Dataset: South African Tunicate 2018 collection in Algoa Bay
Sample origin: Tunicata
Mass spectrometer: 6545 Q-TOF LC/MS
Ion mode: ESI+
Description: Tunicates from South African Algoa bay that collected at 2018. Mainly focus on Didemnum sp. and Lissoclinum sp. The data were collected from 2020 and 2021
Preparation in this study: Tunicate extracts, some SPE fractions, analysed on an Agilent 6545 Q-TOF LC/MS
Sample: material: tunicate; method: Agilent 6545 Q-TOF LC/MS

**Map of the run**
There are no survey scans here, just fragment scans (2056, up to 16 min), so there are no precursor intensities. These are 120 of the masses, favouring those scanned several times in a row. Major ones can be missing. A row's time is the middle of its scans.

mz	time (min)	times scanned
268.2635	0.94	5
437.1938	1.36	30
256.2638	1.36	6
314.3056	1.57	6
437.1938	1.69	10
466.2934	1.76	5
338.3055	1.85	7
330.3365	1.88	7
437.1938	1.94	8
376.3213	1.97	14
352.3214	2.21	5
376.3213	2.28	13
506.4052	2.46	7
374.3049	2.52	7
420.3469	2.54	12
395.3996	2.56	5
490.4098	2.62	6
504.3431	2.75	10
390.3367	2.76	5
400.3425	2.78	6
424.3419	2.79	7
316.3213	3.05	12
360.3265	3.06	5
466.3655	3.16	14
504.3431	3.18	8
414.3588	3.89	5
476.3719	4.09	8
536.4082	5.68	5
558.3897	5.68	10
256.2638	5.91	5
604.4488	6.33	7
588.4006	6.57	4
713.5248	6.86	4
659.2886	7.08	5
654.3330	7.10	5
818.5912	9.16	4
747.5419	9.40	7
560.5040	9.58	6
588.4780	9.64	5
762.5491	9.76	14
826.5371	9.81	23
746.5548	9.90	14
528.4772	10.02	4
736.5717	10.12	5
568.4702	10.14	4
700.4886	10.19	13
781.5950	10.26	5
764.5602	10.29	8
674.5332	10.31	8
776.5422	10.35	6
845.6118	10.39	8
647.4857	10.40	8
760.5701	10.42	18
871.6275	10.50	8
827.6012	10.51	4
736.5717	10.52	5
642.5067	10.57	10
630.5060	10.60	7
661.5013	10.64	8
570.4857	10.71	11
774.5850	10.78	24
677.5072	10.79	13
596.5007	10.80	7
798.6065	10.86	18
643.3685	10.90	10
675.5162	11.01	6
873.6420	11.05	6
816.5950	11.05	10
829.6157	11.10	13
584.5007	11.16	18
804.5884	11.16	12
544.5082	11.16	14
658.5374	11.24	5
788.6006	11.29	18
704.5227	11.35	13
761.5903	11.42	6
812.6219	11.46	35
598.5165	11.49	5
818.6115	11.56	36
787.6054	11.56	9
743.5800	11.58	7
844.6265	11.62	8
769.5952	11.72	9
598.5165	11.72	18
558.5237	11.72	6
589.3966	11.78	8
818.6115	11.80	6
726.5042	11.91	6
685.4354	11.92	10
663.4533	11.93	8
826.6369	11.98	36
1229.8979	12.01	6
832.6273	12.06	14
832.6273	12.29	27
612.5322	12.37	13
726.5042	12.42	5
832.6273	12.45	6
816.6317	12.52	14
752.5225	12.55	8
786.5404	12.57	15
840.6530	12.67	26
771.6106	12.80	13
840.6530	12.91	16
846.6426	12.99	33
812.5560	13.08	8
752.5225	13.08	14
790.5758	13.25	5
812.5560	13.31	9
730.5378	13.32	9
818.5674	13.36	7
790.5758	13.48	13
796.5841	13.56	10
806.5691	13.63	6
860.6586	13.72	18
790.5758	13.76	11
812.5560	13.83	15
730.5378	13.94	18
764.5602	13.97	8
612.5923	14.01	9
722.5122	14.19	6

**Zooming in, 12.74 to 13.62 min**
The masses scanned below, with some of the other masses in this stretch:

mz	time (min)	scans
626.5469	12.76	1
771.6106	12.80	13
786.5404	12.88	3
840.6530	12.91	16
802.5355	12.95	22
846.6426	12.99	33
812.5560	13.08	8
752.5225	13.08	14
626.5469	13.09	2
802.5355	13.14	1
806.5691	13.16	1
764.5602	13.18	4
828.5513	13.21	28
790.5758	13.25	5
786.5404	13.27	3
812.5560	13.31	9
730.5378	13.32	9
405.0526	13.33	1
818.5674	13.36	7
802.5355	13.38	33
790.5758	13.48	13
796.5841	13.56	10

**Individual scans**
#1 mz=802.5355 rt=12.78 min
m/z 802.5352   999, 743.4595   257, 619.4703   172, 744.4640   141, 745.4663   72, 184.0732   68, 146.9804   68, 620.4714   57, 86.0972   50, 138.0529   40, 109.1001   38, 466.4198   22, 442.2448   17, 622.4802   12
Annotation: Lipid PC 36:5 (C44H78NO8P, [M+Na]+); chains and positions are not fixed. (p = 0.93).
Peaks: 802.5352 C44H78NNaO8P+ (precursor) | 744.4640 C41H70NaO8P+• | 743.4595 C41H69NaO8P+ (loss of C3H9N) | 466.4198 C27H57NNaO3+ | 442.2448 C24H38NNaO3P+ | 146.9804 C2H5NaO4P+ | 138.0529 C5H9NNaO2+ | 109.1001 C8H13+

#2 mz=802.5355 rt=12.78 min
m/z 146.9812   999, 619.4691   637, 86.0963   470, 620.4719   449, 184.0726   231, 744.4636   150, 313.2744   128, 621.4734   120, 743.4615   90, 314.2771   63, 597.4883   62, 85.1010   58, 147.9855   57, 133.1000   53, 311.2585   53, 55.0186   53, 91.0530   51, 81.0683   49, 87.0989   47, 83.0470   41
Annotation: C44H78NNaO8P+; most likely C44H78NO8P as [M+Na]+. No structure assigned. (p = 0.95). Likely class: Glycerophospholipids.
Peaks: 744.4636 C41H70NaO8P+• | 743.4615 C41H69NaO8P+ (loss of C3H9N) | 311.2585 C19H35O3+ | 146.9812 C2H5NaO4P+ | 133.1000 C10H13+ | 91.0530 C7H7+ | 86.0963 C5H12N+ | 85.1010 C6H13+ | 83.0470 C3H8NaO+ | 55.0186 C3H3O+

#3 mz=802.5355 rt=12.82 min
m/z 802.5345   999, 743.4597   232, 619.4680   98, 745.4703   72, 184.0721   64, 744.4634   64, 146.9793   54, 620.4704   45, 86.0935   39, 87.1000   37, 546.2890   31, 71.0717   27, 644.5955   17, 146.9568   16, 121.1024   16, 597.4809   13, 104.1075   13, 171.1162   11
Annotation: Lipid PC 36:5 (C44H78NO8P, [M+Na]+); chains and positions are not fixed. (p = 0.93).
Peaks: 802.5345 C44H78NNaO8P+ (precursor) | 743.4597 C41H69NaO8P+ (loss of C3H9N) | 644.5955 C42H78NO3+ | 171.1162 C13H15+ | 104.1075 C5H14NO+

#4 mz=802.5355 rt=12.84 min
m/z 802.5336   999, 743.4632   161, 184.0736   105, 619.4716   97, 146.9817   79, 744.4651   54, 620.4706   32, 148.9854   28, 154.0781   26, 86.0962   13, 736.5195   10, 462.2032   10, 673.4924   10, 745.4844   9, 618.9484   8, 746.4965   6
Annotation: C44H78NNaO8P+; most likely C44H78NO8P as [M+Na]+. No structure assigned. (p = 0.94). Likely class: Glycerophospholipids.
Peaks: 802.5336 C44H78NNaO8P+ (precursor) | 743.4632 C41H69NaO8P+ (loss of C3H9N) | 736.5195 C40H76NNaO7P+ (loss of C4H2O) | 619.4716 C41H63O4+ | 146.9817 C2H5NaO4P+ | 86.0962 C5H12N+

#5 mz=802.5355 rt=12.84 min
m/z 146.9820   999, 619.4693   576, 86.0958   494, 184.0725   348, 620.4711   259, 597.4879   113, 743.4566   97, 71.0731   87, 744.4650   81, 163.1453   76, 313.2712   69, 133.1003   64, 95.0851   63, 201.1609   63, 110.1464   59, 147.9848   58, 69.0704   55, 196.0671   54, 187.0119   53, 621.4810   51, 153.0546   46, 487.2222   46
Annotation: C44H78NNaO8P+; most likely C44H78NO8P as [M+Na]+. No structure assigned. (p = 0.94). Likely class: Glycerophospholipids.
Peaks: 743.4566 C41H69NaO8P+ (loss of C3H9N) | 487.2222 C25H37NaO6P+ | 313.2712 C19H37O3+ | 187.0119 C5H9NaO4P+ | 153.0546 C8H9O3+ | 146.9820 C2H5NaO4P+ | 133.1003 C10H13+ | 95.0851 C7H11+ | 86.0958 C5H12N+ | 69.0704 C5H9+

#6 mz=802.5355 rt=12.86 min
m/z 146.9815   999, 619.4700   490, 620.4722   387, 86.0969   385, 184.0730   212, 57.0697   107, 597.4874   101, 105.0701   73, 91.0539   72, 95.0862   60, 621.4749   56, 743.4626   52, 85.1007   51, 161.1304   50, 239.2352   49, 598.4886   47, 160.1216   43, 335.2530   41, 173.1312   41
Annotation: C44H78NNaO8P+; most likely C44H78NO8P as [M+Na]+. No structure assigned. (p = 0.94). Likely class: Glycerophospholipids.
Peaks: 743.4626 C41H69NaO8P+ (loss of C3H9N) | 620.4722 C35H68NNaO4P+ | 597.4874 C39H65O4+ | 335.2530 C19H36NaO3+ | 239.2352 C16H31O+ | 173.1312 C13H17+ | 146.9815 C2H5NaO4P+ | 105.0701 C8H9+ | 91.0539 C7H7+ | 86.0969 C5H12N+ | 85.1007 C6H13+ | 57.0697 C4H9+

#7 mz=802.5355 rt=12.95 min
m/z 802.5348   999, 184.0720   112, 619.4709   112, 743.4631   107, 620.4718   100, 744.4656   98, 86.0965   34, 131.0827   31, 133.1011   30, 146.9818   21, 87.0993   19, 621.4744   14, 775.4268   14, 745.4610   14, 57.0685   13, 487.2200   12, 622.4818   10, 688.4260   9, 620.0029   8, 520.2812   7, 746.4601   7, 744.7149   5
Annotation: Ion formula C44H78NNaO8P+; adduct and structure open. (p = 0.94). Likely class: Glycerophospholipids.
Peaks: 802.5348 C44H78NNaO8P+ (precursor) | 745.4610 C40H69NNaO8P+• | 744.4656 C41H70NaO8P+• | 743.4631 C41H69NaO8P+ (loss of C3H9N) | 688.4260 C37H64NNaO7P+ | 520.2812 C28H43NO6P+ | 487.2200 C25H37NaO6P+ | 146.9818 C2H5NaO4P+ | 133.1011 C10H13+ | 86.0965 C5H12N+

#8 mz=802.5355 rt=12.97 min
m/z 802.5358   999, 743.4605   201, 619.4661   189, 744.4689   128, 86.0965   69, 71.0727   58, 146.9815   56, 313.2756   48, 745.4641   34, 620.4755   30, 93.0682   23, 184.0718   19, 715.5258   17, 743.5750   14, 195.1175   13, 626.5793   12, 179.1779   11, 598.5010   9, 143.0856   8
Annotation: Lipid PC 36:5 (C44H78NO8P, [M+Na]+); chains and positions are not fixed. (p = 0.92).
Peaks: 802.5358 C44H78NNaO8P+ (precursor) | 745.4641 C40H69NNaO8P+• | 744.4689 C41H70NaO8P+• | 743.4605 C41H69NaO8P+ (loss of C3H9N) | 313.2756 C22H35N+• | 179.1779 C13H23+ | 146.9815 C2H5NaO4P+ | 143.0856 C11H11+ | 86.0965 C5H12N+

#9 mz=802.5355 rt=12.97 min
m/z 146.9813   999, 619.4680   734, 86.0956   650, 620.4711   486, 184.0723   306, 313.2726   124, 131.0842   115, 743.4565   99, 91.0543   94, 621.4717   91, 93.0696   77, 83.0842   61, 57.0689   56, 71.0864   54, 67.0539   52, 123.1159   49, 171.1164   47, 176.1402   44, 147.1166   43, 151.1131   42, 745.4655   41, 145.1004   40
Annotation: C44H78NNaO8P+; most likely C44H78NO8P as [M+Na]+. No structure assigned. (p = 0.94). Likely class: Glycerophospholipids.
Peaks: 743.4565 C41H69NaO8P+ (loss of C3H9N) | 313.2726 C19H37O3+ | 176.1402 C10H19NNa+ | 171.1164 C13H15+ | 147.1166 C11H15+ | 146.9813 C2H5NaO4P+ | 145.1004 C11H13+ | 131.0842 C10H11+ | 123.1159 C9H15+ | 93.0696 C7H9+ | 91.0543 C7H7+ | 86.0956 C5H12N+ | 67.0539 C5H7+ | 57.0689 C4H9+

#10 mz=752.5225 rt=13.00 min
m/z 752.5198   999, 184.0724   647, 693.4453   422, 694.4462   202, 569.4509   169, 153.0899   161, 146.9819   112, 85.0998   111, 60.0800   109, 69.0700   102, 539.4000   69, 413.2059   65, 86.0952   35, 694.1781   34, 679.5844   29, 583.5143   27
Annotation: Ion formula C40H76NNaO8P+; adduct and structure open. (p = 0.98). Likely class: Glycerophospholipids.
Peaks: 752.5198 C40H76NNaO8P+ (precursor) | 693.4453 C37H67NaO8P+ (loss of C3H9N) | 153.0899 C9H13O2+ | 146.9819 C2H5NaO4P+ | 86.0952 C5H12N+ | 69.0700 C5H9+ | 60.0800 C3H10N+

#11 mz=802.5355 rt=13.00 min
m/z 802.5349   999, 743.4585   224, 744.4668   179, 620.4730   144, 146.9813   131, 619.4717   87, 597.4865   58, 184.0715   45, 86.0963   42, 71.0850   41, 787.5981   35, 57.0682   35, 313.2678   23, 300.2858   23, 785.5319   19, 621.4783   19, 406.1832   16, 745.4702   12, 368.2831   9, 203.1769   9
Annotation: Lipid PC 36:5 (C44H78NO8P, [M+Na]+); chains and positions are not fixed. (p = 0.94).
Peaks: 802.5349 C44H78NNaO8P+ (precursor) | 744.4668 C41H70NaO8P+• | 743.4585 C41H69NaO8P+ (loss of C3H9N) | 620.4730 C35H68NNaO4P+ | 619.4717 C41H63O4+ | 146.9813 C2H5NaO4P+ | 86.0963 C5H12N+ | 71.0850 C5H11+

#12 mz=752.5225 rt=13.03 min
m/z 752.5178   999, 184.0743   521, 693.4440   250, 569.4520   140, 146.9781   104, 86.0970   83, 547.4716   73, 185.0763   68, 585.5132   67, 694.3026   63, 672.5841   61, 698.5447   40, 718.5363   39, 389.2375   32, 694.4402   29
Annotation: Ion formula C40H76NNaO8P+; adduct and structure open. (p = 0.98). Likely class: Glycerophospholipids.
Peaks: 752.5178 C40H76NNaO8P+ (precursor) | 694.4402 C36H66NNaO8P+ (loss of C4H10) | 693.4440 C37H67NaO8P+ (loss of C3H9N) | 547.4716 C35H63O4+ | 86.0970 C5H12N+

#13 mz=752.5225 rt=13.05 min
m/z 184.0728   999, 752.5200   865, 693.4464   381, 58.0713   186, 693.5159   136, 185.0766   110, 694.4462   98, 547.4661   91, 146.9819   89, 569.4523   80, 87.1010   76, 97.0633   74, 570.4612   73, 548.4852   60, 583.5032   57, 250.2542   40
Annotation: C42H75NO8P+; most likely C42H74NO8P as [M+H]+. No structure assigned. (p = 0.95). Likely class: Glycerophospholipids.
Peaks: 752.5200 C42H75NO8P+ (precursor) | 693.4464 C39H66O8P+ (loss of C3H9N) | 583.5032 C39H67O3+ | 570.4612 C33H65NO4P+

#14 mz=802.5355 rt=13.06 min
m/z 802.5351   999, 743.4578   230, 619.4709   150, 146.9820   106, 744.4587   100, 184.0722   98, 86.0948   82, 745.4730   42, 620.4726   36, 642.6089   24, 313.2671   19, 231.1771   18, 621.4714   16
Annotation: Lipid PC 36:5 (C44H78NO8P, [M+Na]+); chains and positions are not fixed. (p = 0.94).
Peaks: 802.5351 C44H78NNaO8P+ (precursor) | 745.4730 C41H71NaO8P+ (loss of C3H7N) | 743.4578 C41H69NaO8P+ (loss of C3H9N) | 146.9820 C2H5NaO4P+

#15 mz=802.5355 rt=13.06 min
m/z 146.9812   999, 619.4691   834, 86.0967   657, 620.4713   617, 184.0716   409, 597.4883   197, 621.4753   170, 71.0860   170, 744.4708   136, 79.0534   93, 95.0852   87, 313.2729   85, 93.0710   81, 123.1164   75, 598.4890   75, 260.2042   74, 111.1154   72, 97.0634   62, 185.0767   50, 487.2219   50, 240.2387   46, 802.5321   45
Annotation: C44H78NNaO8P+; most likely C44H78NO8P as [M+Na]+. No structure assigned. (p = 0.95). Likely class: Glycerophospholipids.
Peaks: 802.5321 C44H78NNaO8P+ (precursor) | 744.4708 C41H70NaO8P+• | 487.2219 C25H37NaO6P+ | 313.2729 C19H37O3+ | 146.9812 C2H5NaO4P+ | 123.1164 C9H15+ | 95.0852 C7H11+ | 86.0967 C5H12N+ | 79.0534 C6H7+ | 71.0860 C5H11+

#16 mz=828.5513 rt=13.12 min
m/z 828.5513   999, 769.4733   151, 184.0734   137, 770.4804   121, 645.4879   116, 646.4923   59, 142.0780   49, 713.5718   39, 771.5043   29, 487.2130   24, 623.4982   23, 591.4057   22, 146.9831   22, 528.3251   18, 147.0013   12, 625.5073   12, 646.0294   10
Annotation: Ion formula C46H80NNaO8P+; adduct and structure open. (p = 0.98). Likely class: Glycerophospholipids.
Peaks: 828.5513 C46H80NNaO8P+ (precursor) | 770.4804 C43H72NaO8P+• | 769.4733 C43H71NaO8P+ (loss of C3H9N) | 645.4879 C43H65O4+ | 146.9831 C4H4O4P+

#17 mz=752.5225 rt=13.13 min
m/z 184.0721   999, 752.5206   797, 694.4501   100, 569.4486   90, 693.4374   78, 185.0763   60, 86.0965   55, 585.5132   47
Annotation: PC 34:5, C42H74NO8P, [M+H]+; phosphatidylcholine by its class-specific fragments.
Peaks: 752.5206 C42H75NO8P+ (precursor) | 86.0965 C5H12N+

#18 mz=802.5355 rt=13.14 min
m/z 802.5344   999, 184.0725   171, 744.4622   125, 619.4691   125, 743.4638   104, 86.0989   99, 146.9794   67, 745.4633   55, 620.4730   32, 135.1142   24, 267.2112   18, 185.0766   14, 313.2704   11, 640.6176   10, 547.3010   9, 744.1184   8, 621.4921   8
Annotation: Ion formula C44H78NNaO8P+; adduct and structure open. (p = 0.94). Likely class: Glycerophospholipids.
Peaks: 802.5344 C44H78NNaO8P+ (precursor) | 743.4638 C41H69NaO8P+ (loss of C3H9N) | 267.2112 C20H27+

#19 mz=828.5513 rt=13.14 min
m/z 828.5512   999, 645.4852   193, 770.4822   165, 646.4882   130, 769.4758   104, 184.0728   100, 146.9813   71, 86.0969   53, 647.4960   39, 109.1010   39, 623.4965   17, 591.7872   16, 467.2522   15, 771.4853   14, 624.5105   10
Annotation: Ion formula C46H80NNaO8P+; adduct and structure open. (p = 0.98). Likely class: Glycerophospholipids.
Peaks: 828.5512 C46H80NNaO8P+ (precursor) | 770.4822 C43H72NaO8P+• | 769.4758 C43H71NaO8P+ (loss of C3H9N) | 146.9813 C2H5NaO4P+ | 109.1010 C8H13+ | 86.0969 C5H12N+

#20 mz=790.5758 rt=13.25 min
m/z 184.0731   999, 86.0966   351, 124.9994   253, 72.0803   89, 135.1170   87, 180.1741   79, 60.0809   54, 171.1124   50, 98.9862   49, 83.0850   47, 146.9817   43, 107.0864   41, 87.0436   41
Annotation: Lipid PC O-38:7 (C46H80NO7P, [M+H]+); chains and positions are not fixed. (p = 0.91).
Peaks: 180.1741 C12H22N+ | 135.1170 C10H15+ | 124.9994 C2H6O4P+ | 87.0436 C4H7O2+ | 86.0966 C5H12N+ | 83.0850 C6H11+ | 72.0803 C4H10N+ | 60.0809 C3H10N+

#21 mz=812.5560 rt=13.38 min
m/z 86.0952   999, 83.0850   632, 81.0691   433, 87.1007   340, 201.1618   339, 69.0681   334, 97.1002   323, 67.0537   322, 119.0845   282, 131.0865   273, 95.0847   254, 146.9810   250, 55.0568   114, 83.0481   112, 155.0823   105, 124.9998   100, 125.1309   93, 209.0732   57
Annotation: Comes out with scan 20, and the two masses fit one molecule, C46H80NO7P, as [M+H]+ there and [M+Na]+ here. The ion is then C46H80NNaO7P+.
Peaks: 146.9810 C2H5NaO4P+ | 119.0845 C9H11+ | 97.1002 C7H13+ | 95.0847 C7H11+ | 86.0952 C5H12N+ | 83.0850 C6H11+ | 83.0481 C5H7O+ | 81.0691 C6H9+ | 67.0537 C5H7+

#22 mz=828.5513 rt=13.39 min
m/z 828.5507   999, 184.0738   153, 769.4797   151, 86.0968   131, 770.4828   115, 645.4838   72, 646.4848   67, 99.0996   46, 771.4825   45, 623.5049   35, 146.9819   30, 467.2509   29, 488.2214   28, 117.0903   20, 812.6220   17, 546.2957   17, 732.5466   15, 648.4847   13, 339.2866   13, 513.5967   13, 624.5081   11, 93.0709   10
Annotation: Ion formula probably C46H80NNaO8P+. (p = 0.89). Likely class: Glycerophospholipids.
Peaks: 828.5507 C46H80NNaO8P+ (precursor) | 770.4828 C43H72NaO8P+• | 732.5466 C45H76NNaO3P+ (loss of CH4O5) | 467.2509 C23H41NaO6P+ | 146.9819 C2H5NaO4P+ | 117.0903 C6H13O2+ | 86.0968 C5H12N+

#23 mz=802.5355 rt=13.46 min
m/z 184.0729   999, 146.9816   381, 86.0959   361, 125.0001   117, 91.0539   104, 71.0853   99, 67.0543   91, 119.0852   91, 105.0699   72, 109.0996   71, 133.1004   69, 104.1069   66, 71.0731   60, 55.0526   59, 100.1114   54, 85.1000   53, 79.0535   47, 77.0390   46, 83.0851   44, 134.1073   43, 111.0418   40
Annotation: Ion formula probably C44H78NNaO8P+. (p = 0.74). Likely class: Glycerophospholipids.
Peaks: 146.9816 C2H5NaO4P+ | 133.1004 C10H13+ | 119.0852 C9H11+ | 111.0418 C4H8NaO2+ | 105.0699 C8H9+ | 104.1069 C5H14NO+ | 100.1114 C6H14N+ | 91.0539 C7H7+ | 86.0959 C5H12N+ | 85.1000 C6H13+ | 83.0851 C6H11+ | 79.0535 C6H7+ | 77.0390 C6H5+ | 71.0853 C5H11+ | 67.0543 C5H7+

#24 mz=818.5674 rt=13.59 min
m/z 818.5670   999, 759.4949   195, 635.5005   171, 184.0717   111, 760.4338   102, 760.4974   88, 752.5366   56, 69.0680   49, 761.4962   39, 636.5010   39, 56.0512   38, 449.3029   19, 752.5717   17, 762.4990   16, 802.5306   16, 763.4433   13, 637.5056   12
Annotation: C45H82NNaO8P+; most likely C45H82NO8P as [M+Na]+. No structure assigned. (p = 0.79).
Peaks: 818.5670 C45H82NNaO8P+ (precursor) | 802.5306 C44H78NNaO8P+ (loss of CH4) | 761.4962 C41H73NNaO8P+• | 759.4949 C42H73NaO8P+ (loss of C3H9N)

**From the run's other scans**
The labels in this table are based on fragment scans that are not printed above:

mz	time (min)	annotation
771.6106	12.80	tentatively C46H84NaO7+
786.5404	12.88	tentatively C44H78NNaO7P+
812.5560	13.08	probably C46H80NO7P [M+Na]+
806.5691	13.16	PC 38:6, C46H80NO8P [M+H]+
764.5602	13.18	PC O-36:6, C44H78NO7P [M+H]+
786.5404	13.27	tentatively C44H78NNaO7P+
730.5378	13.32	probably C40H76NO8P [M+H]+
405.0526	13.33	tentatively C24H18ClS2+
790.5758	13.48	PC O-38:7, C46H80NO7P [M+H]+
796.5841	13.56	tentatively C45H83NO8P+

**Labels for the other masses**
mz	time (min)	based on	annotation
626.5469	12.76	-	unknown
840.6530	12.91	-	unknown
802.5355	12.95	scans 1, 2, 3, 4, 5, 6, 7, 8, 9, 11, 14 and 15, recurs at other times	PC 36:5, C44H78NO8P [M+Na]+ (perhaps background, or a peak's tail)
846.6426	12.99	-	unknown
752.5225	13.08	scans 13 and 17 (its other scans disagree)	PC 34:5, C42H74NO8P [M+H]+
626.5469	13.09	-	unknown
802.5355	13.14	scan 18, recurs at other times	C44H78NNaO8P+ (perhaps background, or a peak's tail)
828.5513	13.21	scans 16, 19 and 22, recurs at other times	C46H80NNaO8P+ (perhaps background, or a peak's tail)
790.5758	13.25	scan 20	PC O-38:7, C46H80NO7P [M+H]+
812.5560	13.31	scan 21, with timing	probably [M+Na]+ of the molecule that gives 790.5758 (PC O-38:7)
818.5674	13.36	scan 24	probably C45H82NO8P [M+Na]+
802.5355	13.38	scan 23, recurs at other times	tentatively C44H78NNaO8P+ (perhaps background, or a peak's tail)

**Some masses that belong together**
- At 13.25 min, 2 masses probably come from one molecule, PC O-38:7 (C46H80NO7P): 790.5758 [M+H]+ and 812.5560 [M+Na]+.